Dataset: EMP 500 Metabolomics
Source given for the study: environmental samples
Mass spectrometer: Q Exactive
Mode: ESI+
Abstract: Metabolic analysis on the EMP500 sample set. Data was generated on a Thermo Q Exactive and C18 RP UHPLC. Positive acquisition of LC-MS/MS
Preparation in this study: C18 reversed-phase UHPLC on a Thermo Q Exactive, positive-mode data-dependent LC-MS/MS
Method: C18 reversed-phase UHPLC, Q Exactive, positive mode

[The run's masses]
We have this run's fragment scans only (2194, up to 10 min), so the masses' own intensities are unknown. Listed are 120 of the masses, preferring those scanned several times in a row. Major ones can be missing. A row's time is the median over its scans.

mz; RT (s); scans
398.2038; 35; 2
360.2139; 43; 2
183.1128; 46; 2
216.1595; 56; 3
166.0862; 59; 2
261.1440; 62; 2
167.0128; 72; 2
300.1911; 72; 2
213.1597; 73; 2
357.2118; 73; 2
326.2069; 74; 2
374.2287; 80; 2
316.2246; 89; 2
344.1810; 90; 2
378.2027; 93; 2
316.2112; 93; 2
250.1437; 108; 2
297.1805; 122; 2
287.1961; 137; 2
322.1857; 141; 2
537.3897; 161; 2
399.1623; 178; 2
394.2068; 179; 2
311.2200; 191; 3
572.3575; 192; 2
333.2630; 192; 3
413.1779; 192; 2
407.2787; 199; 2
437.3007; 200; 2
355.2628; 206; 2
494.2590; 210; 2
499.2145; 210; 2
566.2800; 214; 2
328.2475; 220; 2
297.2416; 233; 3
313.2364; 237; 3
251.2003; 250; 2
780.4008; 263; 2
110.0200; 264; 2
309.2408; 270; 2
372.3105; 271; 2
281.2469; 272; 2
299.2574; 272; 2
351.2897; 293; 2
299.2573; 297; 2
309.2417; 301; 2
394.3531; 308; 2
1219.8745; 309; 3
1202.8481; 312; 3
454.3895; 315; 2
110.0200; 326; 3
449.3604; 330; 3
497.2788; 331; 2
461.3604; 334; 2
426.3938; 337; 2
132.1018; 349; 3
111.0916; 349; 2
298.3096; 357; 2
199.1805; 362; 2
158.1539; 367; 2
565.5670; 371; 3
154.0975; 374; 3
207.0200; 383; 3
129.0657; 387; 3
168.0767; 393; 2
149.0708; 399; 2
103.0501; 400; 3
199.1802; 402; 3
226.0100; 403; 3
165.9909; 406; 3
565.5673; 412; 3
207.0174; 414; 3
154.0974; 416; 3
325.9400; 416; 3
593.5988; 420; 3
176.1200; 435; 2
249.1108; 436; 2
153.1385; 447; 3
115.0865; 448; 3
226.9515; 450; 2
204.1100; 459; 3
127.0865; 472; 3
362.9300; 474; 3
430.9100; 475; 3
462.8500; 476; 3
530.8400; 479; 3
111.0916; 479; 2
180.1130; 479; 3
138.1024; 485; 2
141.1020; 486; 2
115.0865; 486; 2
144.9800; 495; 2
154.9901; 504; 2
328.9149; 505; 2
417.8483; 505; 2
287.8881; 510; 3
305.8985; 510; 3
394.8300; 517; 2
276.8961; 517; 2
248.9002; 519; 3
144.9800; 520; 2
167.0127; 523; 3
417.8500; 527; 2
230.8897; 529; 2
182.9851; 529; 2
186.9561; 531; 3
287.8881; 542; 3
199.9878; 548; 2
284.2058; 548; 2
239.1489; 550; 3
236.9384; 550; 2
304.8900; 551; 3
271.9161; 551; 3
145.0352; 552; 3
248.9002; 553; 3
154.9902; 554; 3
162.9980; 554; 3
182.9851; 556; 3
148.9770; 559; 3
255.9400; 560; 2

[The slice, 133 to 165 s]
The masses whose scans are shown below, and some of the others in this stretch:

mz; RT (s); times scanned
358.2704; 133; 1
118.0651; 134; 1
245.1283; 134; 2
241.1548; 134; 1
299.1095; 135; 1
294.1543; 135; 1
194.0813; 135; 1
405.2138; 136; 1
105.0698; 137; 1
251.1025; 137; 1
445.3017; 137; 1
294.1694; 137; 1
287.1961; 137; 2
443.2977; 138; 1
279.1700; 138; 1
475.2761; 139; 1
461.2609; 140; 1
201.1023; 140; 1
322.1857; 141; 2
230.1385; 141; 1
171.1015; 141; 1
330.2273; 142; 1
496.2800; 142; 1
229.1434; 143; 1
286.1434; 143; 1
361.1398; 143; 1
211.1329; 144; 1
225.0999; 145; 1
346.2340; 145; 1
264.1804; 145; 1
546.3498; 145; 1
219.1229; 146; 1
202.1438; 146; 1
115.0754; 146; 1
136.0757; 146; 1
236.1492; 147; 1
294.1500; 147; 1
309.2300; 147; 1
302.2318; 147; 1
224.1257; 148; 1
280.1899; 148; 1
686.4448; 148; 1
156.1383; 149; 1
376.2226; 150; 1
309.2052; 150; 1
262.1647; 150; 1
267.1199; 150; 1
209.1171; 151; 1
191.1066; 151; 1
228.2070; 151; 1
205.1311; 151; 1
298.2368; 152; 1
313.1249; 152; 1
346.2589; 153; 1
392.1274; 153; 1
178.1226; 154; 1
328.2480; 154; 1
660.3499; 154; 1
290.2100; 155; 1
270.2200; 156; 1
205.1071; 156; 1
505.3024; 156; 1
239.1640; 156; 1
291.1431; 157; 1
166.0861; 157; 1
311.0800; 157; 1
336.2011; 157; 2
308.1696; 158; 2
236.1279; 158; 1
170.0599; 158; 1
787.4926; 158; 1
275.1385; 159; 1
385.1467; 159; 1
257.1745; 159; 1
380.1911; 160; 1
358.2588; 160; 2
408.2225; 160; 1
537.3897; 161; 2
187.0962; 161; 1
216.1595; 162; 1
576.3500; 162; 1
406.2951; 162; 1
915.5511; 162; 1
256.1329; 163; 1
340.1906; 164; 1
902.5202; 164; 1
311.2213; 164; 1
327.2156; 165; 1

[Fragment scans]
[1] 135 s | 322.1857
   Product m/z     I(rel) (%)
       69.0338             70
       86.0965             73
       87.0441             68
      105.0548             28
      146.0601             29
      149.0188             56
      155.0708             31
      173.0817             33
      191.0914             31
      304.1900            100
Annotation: Best ion formula, uncertain: C14H28NO7+. This scan alone may not settle the call.
Peaks:
- m/z 191.0914 C8H15O5+
- m/z 173.0817 C8H13O4+
- m/z 155.0708 C8H11O3+
- m/z 146.0601 C9H8NO+
- m/z 105.0548 C4H9O3+
- m/z 87.0441 C4H7O2+
- m/z 86.0965 C5H12N+
- m/z 69.0338 C4H5O+

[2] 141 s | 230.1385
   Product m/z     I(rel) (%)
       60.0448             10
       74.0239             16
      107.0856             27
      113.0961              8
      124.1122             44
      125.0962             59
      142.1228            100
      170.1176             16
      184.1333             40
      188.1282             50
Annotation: Composition C11H20NO4+; not identified further. May be an in-source fragment.
Peaks:
- m/z 188.1282 C9H18NO3+
- m/z 184.1333 C10H18NO2+
- m/z 170.1176 C9H16NO2+
- m/z 142.1228 C8H16NO+
- m/z 125.0962 C8H13O+
- m/z 124.1122 C8H14N+
- m/z 113.0961 C7H13O+
- m/z 107.0856 C8H11+
- m/z 74.0239 C2H4NO2+
- m/z 60.0448 C2H6NO+

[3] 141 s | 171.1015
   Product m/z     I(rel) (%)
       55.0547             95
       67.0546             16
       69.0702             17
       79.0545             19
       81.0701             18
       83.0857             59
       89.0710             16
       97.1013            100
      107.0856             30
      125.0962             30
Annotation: Level 2: Azelaic acid | C9H16O4 | [M+H-H2O]+ | O=C(O)CCCCCCCC(=O)O Shorthand FA 9:1;O2. Stereochemistry is not determined.
Peaks:
- m/z 125.0962 C8H13O+
- m/z 107.0856 C8H11+
- m/z 97.1013 C7H13+
- m/z 83.0857 C6H11+
- m/z 81.0701 C6H9+
- m/z 79.0545 C6H7+
- m/z 69.0702 C5H9+
- m/z 67.0546 C5H7+
- m/z 55.0547 C4H7+

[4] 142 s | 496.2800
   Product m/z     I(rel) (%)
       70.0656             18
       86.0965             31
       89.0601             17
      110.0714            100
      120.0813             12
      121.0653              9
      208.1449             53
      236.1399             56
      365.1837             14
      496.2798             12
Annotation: Small ions: 121.0653 C8H9O+, 120.0813 C8H10N+, 89.0601 C4H9O2+, 86.0965 C5H12N+, 70.0656 C4H8N+.

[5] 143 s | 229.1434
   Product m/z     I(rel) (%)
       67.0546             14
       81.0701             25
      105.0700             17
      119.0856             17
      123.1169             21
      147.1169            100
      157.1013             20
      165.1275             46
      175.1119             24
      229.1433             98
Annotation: C12H20O4, seen as [M+H]+: FA 12:2;O2.
Peaks:
- m/z 229.1433 precursor
- m/z 175.1119 C12H15O+
- m/z 165.1275 C11H17O+
- m/z 157.1013 C12H13+
- m/z 147.1169 C11H15+
- m/z 123.1169 C9H15+
- m/z 119.0856 C9H11+
- m/z 105.0700 C8H9+
- m/z 81.0701 C6H9+
- m/z 67.0546 C5H7+

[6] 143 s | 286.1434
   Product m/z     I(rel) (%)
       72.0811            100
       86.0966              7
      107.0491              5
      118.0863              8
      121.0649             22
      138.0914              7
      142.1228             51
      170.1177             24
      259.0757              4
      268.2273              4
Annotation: Ion C17H20NO3+, likely [M+H]+ of C17H19NO3; structure open.
Peaks:
- m/z 170.1177 C9H16NO2+
- m/z 138.0914 C8H12NO+
- m/z 121.0649 C8H9O+
- m/z 118.0863 C5H12NO2+
- m/z 107.0491 C7H7O+
- m/z 86.0966 C5H12N+
- m/z 72.0811 C4H10N+

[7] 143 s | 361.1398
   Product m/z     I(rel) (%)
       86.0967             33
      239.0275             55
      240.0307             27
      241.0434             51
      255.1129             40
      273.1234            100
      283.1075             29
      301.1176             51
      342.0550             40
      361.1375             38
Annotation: Ion C18H21N2O6+, likely [M+H]+ of C18H20N2O6; structure open. This scan alone may not settle the call.
Peaks:
- m/z 361.1375 precursor
- m/z 301.1176 C16H17N2O4+
- m/z 283.1075 C16H15N2O3+
- m/z 273.1234 C15H17N2O3+
- m/z 255.1129 C15H15N2O2+
- m/z 86.0967 C5H12N+

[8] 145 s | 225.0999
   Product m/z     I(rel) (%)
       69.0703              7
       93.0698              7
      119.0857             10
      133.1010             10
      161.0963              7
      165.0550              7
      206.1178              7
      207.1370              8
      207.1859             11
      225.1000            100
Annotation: Small ions: 133.1010 C10H13+, 119.0857 C9H11+, 93.0698 C7H9+, 69.0703 C5H9+.

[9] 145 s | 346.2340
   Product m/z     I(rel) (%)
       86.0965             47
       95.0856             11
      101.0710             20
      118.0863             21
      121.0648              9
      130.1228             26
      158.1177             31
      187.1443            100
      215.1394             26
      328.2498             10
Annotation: Best ion formula, uncertain: C16H32N3O5+.
Peaks:
- m/z 215.1394 C10H19N2O3+
- m/z 187.1443 C9H19N2O2+
- m/z 158.1177 C8H16NO2+
- m/z 130.1228 C7H16NO+
- m/z 121.0648 C8H9O+
- m/z 118.0863 C5H12NO2+
- m/z 101.0710 C4H9N2O+
- m/z 95.0856 C7H11+
- m/z 86.0965 C5H12N+
Candidates for C16H31N3O5 [M+H]+, with the chance of each:
- Thr-Ile-Ile, CCC(C)C(NC(=O)C(NC(=O)C(N)C(C)O)C(C)CC)C(=O)O (22%)
- Thr-Leu-Ile, CCC(C)C(NC(=O)C(CC(C)C)NC(=O)C(N)C(C)O)C(=O)O (10%)
- Thr-Ile-Leu, CCC(C)C(NC(=O)C(N)C(C)O)C(=O)NC(CC(C)C)C(=O)O (6%)
- Thr-Leu-Leu, CC(C)CC(NC(=O)C(CC(C)C)NC(=O)C(N)C(C)O)C(=O)O (4%)
- something else (58%)

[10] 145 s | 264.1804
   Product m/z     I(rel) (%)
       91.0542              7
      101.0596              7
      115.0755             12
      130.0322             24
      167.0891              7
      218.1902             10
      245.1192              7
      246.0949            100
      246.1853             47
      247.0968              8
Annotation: Composition C12H26NO5+; not identified further. This scan alone may not settle the call. Much of the strong signal is not assigned to this ion.

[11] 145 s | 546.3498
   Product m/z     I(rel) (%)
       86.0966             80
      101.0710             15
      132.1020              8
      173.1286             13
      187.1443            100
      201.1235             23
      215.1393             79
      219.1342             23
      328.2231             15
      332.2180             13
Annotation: Composition C24H52NO12+; not identified further. This scan alone may not settle the call. Much of the strong signal is not assigned to this ion.

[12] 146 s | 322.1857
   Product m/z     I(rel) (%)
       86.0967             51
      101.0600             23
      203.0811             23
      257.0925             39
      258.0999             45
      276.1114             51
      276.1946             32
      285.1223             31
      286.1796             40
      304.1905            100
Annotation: Composition C14H28NO7+; not identified further. This scan alone may not settle the call.

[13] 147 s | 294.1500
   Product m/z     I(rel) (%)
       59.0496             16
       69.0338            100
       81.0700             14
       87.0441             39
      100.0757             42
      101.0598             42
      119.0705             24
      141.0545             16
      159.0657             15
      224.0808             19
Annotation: Small ions: 119.0705 C5H11O3+, 87.0441 C4H7O2+, 81.0700 C6H9+, 69.0338 C4H5O+, 59.0496 C3H7O+. Tentative formulas, best first: C19H20NO2+ 0.13.

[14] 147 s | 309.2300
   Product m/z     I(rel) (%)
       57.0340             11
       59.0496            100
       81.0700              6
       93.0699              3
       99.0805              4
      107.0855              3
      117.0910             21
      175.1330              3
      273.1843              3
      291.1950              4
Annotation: Small ions: 81.0700 C6H9+, 59.0496 C3H7O+, 57.0340 C3H5O+.

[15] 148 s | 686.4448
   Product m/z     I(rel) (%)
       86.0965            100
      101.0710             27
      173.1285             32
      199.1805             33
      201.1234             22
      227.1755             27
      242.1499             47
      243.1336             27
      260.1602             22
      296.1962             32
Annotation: Best ion formula, uncertain: C32H60N7O9+.
Peaks:
- m/z 296.1962 C15H26N3O3+
- m/z 260.1602 C11H22N3O4+
- m/z 243.1336 C11H19N2O4+
- m/z 242.1499 C11H20N3O3+
- m/z 227.1755 C12H23N2O2+
- m/z 201.1234 C9H17N2O3+
- m/z 199.1805 C11H23N2O+
- m/z 173.1285 C8H17N2O2+
- m/z 101.0710 C4H9N2O+
- m/z 86.0965 C5H12N+
Candidates for C32H59N7O9 [M+H]+, with the chance of each:
- CCC(C)C(NC(=O)C(CC(C)C)NC(=O)C(CC(C)C)NC(=O)C(CC(C)C)NC(=O)C(N)CO)C(=O)NC(CCC(N)=O)C(=O)O (14%)
- CCC(C)C(N)C(=O)NC(C(=O)NC(CCC(N)=O)C(=O)NC(CC(C)C)C(=O)NC(CO)C(=O)NC(CC(C)C)C(=O)O)C(C)CC (in silico) (3%)
- something else (83%)

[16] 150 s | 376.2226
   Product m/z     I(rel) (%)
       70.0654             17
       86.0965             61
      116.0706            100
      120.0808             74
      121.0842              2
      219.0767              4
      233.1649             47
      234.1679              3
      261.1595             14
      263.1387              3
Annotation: Tentatively Leu-Phe-Pro, CC(C)CC(N)C(=O)NC(Cc1ccccc1)C(=O)N1CCCC1C(=O)O or a related isomer (C20H29N3O4, [M+H]+).
Peaks:
- m/z 261.1595 C15H21N2O2+
- m/z 233.1649 C14H21N2O+
- m/z 219.0767 C11H11N2O3+
- m/z 120.0808 C8H10N+
- m/z 116.0706 C5H10NO2+
- m/z 86.0965 C5H12N+
- m/z 70.0654 C4H8N+
Candidates for C20H29N3O4 [M+H]+, with the chance of each:
- Leu-Phe-Pro, CC(C)CC(N)C(=O)NC(Cc1ccccc1)C(=O)N1CCCC1C(=O)O (25%)
- Ile-Phe-Pro, CCC(C)C(N)C(=O)NC(Cc1ccccc1)C(=O)N1CCCC1C(=O)O (9%)
- Phe-Leu-Pro, CC(C)CC(NC(=O)C(N)Cc1ccccc1)C(=O)N1CCCC1C(=O)O (4%)
- Phe-Ile-Pro, CCC(C)C(NC(=O)C(N)Cc1ccccc1)C(=O)N1CCCC1C(=O)O (4%)
- something else (58%)

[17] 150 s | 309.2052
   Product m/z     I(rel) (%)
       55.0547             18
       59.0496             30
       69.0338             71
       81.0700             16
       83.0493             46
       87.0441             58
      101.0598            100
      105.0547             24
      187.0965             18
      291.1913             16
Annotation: Composition C18H29O4+; not identified further.
Peaks:
- m/z 187.0965 C9H15O4+
- m/z 105.0547 C4H9O3+
- m/z 101.0598 C5H9O2+
- m/z 87.0441 C4H7O2+
- m/z 83.0493 C5H7O+
- m/z 81.0700 C6H9+
- m/z 69.0338 C4H5O+
- m/z 59.0496 C3H7O+
- m/z 55.0547 C4H7+

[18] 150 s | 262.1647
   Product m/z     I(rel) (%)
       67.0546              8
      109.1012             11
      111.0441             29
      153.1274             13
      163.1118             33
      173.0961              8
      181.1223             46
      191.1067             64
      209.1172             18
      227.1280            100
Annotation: Composition C12H24NO5+; not identified further.
Peaks:
- m/z 227.1280 C12H19O4+
- m/z 209.1172 C12H17O3+
- m/z 191.1067 C12H15O2+
- m/z 181.1223 C11H17O2+
- m/z 173.0961 C12H13O+
- m/z 163.1118 C11H15O+
- m/z 153.1274 C10H17O+
- m/z 111.0441 C6H7O2+
- m/z 109.1012 C8H13+
- m/z 67.0546 C5H7+

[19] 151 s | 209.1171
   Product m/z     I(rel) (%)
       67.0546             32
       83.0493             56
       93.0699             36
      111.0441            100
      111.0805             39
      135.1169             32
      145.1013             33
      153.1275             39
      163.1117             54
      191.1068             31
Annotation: Composition C12H17O3+; not identified further. May be an in-source fragment.
Peaks:
- m/z 191.1068 C12H15O2+
- m/z 163.1117 C11H15O+
- m/z 153.1275 C10H17O+
- m/z 145.1013 C11H13+
- m/z 135.1169 C10H15+
- m/z 111.0805 C7H11O+
- m/z 111.0441 C6H7O2+
- m/z 93.0699 C7H9+
- m/z 83.0493 C5H7O+
- m/z 67.0546 C5H7+

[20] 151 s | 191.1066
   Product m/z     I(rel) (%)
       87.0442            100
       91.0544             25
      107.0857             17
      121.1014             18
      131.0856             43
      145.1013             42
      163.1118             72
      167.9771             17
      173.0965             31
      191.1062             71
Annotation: Composition C12H15O2+; not identified further. May be an in-source fragment.
Peaks:
- m/z 191.1062 precursor
- m/z 173.0965 C12H13O+
- m/z 163.1118 C11H15O+
- m/z 145.1013 C11H13+
- m/z 131.0856 C10H11+
- m/z 121.1014 C9H13+
- m/z 107.0857 C8H11+
- m/z 91.0544 C7H7+
- m/z 87.0442 C4H7O2+

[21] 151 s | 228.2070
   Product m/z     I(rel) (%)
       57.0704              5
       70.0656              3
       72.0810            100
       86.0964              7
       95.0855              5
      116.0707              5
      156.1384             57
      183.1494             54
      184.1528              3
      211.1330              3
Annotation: Composition C12H26N3O+; not identified further.
Peaks:
- m/z 183.1494 C10H19N2O+
- m/z 156.1384 C9H18NO+
- m/z 95.0855 C7H11+
- m/z 86.0964 C5H12N+
- m/z 72.0810 C4H10N+
- m/z 57.0704 C4H9+

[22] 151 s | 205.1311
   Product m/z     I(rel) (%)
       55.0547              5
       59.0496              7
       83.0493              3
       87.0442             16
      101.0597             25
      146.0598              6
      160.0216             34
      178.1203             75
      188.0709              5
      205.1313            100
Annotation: Composition C10H18N2NaO+; not identified further. This scan alone may not settle the call.
Peaks:
- m/z 205.1313 precursor
- m/z 178.1203 C9H17NNaO+
- m/z 83.0493 C5H7O+
- m/z 59.0496 C3H7O+
- m/z 55.0547 C4H7+

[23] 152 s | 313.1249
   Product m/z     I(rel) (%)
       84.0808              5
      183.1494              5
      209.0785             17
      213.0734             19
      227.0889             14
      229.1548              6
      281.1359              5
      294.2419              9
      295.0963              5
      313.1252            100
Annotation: Small ions: 84.0808 C5H10N+.

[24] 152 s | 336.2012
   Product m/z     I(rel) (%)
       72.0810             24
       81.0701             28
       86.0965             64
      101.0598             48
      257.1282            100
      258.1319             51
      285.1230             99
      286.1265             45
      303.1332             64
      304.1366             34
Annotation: Composition C15H30NO7+; not identified further. This scan alone may not settle the call.

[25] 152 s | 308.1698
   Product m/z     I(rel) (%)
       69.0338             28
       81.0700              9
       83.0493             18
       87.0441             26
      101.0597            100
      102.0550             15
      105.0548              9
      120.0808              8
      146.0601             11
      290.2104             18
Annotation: Ion C13H26NO7+, likely [M+NH4]+ of C13H22O7; structure open. This scan alone may not settle the call.
Peaks:
- m/z 105.0548 C4H9O3+
- m/z 101.0597 C5H9O2+
- m/z 87.0441 C4H7O2+
- m/z 83.0493 C5H7O+
- m/z 81.0700 C6H9+
- m/z 69.0338 C4H5O+
Candidates for C13H22O7 [M+NH4]+, with the chance of each:
- COC(=O)CC(C)OC(=O)CC(C)OC(=O)CC(C)O (10%)
- something else (90%)

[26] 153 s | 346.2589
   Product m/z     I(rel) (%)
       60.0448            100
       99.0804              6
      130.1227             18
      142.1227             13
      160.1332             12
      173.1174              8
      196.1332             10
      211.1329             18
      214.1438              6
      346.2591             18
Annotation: Best ion formula, uncertain: C18H36NO5+. This scan alone may not settle the call.
Peaks:
- m/z 346.2591 precursor
- m/z 214.1438 C11H20NO3+
- m/z 173.1174 C9H17O3+
- m/z 160.1332 C8H18NO2+
- m/z 99.0804 C6H11O+

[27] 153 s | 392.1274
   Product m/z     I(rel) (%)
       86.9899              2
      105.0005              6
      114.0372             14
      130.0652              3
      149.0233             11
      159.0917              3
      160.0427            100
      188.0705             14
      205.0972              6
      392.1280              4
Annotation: Tentative formulas, best first: C18H22N3O5S+ 0.80. If right, neutral C18H21N3O5S, [M+H]+. If C18H22N3O5S+: assigned ions: 205.0972 C11H13N2O2+, 188.0705 C11H10NO2+, 160.0427 C6H10NO2S+, 149.0233 C8H5O3+, 114.0372 C5H8NS+, 105.0005 C3H5O2S+.

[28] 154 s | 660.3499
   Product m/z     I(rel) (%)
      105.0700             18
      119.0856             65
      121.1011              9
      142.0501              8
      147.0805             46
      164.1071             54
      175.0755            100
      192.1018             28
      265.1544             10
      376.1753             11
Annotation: Small ions: 142.0501 C6H8NO3+, 121.1011 C9H13+, 119.0856 C9H11+, 105.0700 C8H9+.

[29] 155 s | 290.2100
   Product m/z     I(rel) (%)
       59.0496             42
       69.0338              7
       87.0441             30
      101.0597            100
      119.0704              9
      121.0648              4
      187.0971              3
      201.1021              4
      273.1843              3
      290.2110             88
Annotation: Best ion formula, uncertain: C18H28NO2+.
Peaks:
- m/z 290.2110 precursor
- m/z 101.0597 C5H9O2+
- m/z 87.0441 C4H7O2+
- m/z 69.0338 C4H5O+
- m/z 59.0496 C3H7O+

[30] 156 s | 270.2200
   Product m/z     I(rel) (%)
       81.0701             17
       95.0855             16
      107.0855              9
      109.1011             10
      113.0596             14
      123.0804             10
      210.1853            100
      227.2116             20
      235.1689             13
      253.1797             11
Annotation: Small ions: 109.1011 C8H13+, 107.0855 C8H11+, 95.0855 C7H11+, 81.0701 C6H9+.

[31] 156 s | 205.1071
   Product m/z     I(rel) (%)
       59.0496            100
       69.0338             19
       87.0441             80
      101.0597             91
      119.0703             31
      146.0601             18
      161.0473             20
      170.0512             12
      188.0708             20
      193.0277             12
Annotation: Composition C9H17O5+; not identified further. This scan alone may not settle the call.
Peaks:
- m/z 119.0703 C5H11O3+
- m/z 101.0597 C5H9O2+
- m/z 87.0441 C4H7O2+
- m/z 69.0338 C4H5O+
- m/z 59.0496 C3H7O+

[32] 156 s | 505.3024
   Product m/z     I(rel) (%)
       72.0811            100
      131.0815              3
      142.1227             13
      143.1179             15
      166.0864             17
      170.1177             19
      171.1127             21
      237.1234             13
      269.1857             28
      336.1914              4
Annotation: Small ions: 72.0811 C4H10N+. Tentative formulas, best first: C26H41N4O6+ 0.14.

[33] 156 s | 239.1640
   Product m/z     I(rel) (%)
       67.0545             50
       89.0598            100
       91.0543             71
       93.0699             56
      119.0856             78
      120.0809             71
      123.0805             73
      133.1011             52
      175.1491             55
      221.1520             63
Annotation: Precursor loses CH2O2 + H2O to 175.1491. Tentative formulas, best first: C14H23O3+ 0.92. If C14H23O3+: fragments: 175.1491 C13H19+, 133.1011 C10H13+, 123.0805 C8H11O+, 119.0856 C9H11+, 93.0699 C7H9+, 91.0543 C7H7+, 67.0545 C5H7+. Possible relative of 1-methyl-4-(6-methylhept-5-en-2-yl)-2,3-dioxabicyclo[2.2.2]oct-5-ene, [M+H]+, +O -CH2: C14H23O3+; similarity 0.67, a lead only.

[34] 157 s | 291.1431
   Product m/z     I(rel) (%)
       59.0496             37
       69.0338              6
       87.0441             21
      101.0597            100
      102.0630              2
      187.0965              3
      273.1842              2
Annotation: Comes out with scan 25, and the two masses fit one molecule, C13H22O7, as [M+NH4]+ there and [M+H]+ here. So this ion is probably C13H23O7+.
Peaks:
- m/z 101.0597 C5H9O2+
- m/z 87.0441 C4H7O2+
- m/z 69.0338 C4H5O+
- m/z 59.0496 C3H7O+
Candidates for C13H22O7 [M+H]+, with the chance of each:
- COC(=O)CC(C)OC(=O)CC(C)OC(=O)CC(C)O (19%)
- 3-[3-(4-hydroxybutanoyloxy)pentanoyloxy]butanoic acid, CCC(CC(=O)OC(C)CC(=O)O)OC(=O)CCCO (4%)
- something else (77%)

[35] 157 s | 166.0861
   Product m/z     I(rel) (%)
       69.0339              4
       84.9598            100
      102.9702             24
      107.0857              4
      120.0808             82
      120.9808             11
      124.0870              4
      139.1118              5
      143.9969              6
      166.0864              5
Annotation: Composition C9H12NO2+; not identified further. May be an in-source fragment. Much of the strong signal is not assigned to this ion.

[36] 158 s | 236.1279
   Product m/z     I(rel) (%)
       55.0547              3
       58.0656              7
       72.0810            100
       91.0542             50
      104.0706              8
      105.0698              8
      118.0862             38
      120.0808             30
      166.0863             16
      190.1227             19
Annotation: Level 3: C13H17NO3 | [M+H]+ | CC(C)C(NC(=O)Cc1ccccc1)C(=O)O or isomer.
Peaks:
- m/z 190.1227 C12H16NO+
- m/z 118.0862 C5H12NO2+
- m/z 91.0542 C7H7+
- m/z 72.0810 C4H10N+
- m/z 55.0547 C4H7+

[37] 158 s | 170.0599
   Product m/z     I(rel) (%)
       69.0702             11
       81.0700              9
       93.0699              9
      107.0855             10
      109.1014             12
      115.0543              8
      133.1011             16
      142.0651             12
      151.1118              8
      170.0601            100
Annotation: Best ion formula, uncertain: C11H8NO+.

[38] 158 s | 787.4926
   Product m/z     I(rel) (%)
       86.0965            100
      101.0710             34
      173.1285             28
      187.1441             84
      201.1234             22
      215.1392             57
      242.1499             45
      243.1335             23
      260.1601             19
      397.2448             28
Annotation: Ion C36H67N8O11+, likely [M+H]+ of C36H66N8O11; structure open.
Peaks:
- m/z 260.1601 C11H22N3O4+
- m/z 243.1335 C11H19N2O4+
- m/z 242.1499 C11H20N3O3+
- m/z 215.1392 C10H19N2O3+
- m/z 201.1234 C9H17N2O3+
- m/z 187.1441 C9H19N2O2+
- m/z 173.1285 C8H17N2O2+
- m/z 101.0710 C4H9N2O+
- m/z 86.0965 C5H12N+

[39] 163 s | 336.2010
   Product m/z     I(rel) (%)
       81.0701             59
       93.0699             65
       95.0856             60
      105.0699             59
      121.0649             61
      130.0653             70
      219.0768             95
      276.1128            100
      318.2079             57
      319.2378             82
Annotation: Small ions: 130.0653 C9H8N+, 105.0699 C8H9+, 95.0856 C7H11+, 93.0699 C7H9+, 81.0701 C6H9+.

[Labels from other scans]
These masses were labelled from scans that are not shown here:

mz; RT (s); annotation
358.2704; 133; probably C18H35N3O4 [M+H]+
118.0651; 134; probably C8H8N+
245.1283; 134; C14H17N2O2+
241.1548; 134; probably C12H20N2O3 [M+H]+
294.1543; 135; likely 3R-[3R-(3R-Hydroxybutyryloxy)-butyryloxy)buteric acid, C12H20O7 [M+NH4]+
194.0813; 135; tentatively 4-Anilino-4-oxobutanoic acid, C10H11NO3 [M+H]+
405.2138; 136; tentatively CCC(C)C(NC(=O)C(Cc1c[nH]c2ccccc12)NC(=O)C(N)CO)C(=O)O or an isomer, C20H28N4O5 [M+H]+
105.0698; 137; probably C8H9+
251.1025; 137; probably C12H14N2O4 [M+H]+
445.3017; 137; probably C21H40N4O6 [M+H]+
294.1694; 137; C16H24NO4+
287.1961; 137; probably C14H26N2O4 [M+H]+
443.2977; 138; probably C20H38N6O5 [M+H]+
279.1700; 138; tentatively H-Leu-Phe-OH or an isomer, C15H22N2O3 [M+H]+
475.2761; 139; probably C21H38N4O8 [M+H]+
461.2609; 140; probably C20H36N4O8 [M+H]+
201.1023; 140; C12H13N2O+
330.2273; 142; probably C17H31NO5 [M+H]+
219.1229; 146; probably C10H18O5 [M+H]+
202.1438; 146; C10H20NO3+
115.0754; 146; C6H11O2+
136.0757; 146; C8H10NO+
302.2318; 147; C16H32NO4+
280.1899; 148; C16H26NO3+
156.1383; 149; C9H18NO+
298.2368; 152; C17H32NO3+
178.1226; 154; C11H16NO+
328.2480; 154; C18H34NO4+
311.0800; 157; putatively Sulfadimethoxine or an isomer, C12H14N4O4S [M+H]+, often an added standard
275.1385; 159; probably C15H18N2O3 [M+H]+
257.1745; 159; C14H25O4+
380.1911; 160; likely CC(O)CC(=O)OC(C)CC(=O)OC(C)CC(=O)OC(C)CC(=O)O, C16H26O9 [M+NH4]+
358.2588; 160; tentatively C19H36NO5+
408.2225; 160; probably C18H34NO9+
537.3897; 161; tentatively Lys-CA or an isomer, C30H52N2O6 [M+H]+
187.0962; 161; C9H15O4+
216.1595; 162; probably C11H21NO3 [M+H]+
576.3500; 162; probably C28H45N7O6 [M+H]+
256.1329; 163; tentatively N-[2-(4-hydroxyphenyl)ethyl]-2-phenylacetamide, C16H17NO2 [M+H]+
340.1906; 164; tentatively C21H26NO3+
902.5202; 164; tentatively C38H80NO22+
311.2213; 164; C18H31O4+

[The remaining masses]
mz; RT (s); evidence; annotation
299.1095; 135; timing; probably [M+Na]+ of the molecule that gives 294.1543 (C12H20O7)
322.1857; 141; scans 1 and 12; tentatively C14H28NO7+
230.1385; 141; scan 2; C11H20NO4+
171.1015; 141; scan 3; putatively Azelaic acid, C9H16O4 [M+H-H2O]+
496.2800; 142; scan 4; no label
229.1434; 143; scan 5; putatively FA 12:2;O2, C12H20O4 [M+H]+
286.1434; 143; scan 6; probably C17H19NO3 [M+H]+
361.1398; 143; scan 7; probably C18H20N2O6 [M+H]+
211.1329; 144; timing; probably [M+H-H2O]+ of the molecule that gives 229.1434 (putatively FA 12:2;O2)
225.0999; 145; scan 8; no label
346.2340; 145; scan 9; tentatively C16H32N3O5+
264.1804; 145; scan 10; probably C12H26NO5+ (the spectrum may be mixed)
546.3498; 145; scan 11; probably C24H52NO12+ (the spectrum may be mixed)
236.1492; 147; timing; probably [M+NH4]+ of the molecule that gives 219.1229 (C10H18O5)
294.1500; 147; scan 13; no label
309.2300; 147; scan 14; no label
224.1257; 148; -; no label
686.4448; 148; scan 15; tentatively C32H60N7O9+
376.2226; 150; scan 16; tentatively Leu-Phe-Pro or an isomer, C20H29N3O4 [M+H]+
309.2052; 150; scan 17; C18H29O4+
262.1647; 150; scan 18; C12H24NO5+
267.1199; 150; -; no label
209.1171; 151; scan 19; C12H17O3+
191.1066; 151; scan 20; C12H15O2+
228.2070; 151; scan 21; C12H26N3O+
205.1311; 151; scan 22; probably C10H18N2NaO+
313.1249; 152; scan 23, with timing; probably [M+Na]+ of the molecule that gives 291.1431 (C13H22O7)
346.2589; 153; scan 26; tentatively C18H36NO5+
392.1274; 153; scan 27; no label
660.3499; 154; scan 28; no label
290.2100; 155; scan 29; tentatively C18H28NO2+
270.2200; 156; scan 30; no label
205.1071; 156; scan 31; probably C9H17O5+
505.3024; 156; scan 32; no label
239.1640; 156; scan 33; no label
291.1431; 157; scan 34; probably C13H22O7 [M+H]+
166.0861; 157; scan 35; probably C9H12NO2+ (the spectrum may be mixed)
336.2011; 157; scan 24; probably C15H30NO7+
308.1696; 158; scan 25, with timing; probably [M+NH4]+ of the molecule that gives 291.1431 (C13H22O7)
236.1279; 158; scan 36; tentatively CC(C)C(NC(=O)Cc1ccccc1)C(=O)O or an isomer, C13H17NO3 [M+H]+
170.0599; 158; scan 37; tentatively C11H8NO+
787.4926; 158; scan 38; probably C36H66N8O11 [M+H]+
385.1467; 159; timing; probably [M+Na]+ of the molecule that gives 380.1911 (C16H26O9)
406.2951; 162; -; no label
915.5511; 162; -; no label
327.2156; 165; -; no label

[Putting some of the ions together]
- At 135 s, 2 masses probably come from one molecule, likely 3R-[3R-(3R-Hydroxybutyryloxy)-butyryloxy)buteric acid (C12H20O7): 294.1543 [M+NH4]+ and 299.1095 [M+Na]+.
- At 143 s, 2 masses probably come from one molecule, putatively FA 12:2;O2 (C12H20O4): 229.1434 [M+H]+ and 211.1329 [M+H-H2O]+.
- At 146 s, 2 masses probably come from one molecule, C10H18O5: 219.1229 [M+H]+ and 236.1492 [M+NH4]+.
- At 157 s, 3 masses probably come from one molecule, C13H22O7: 291.1431 [M+H]+, 313.1249 [M+Na]+ and 308.1696 [M+NH4]+.
- At 160 s, 2 masses probably come from one molecule, likely CC(O)CC(=O)OC(C)CC(=O)OC(C)CC(=O)OC(C)CC(=O)O (C16H26O9): 380.1911 [M+NH4]+ and 385.1467 [M+Na]+.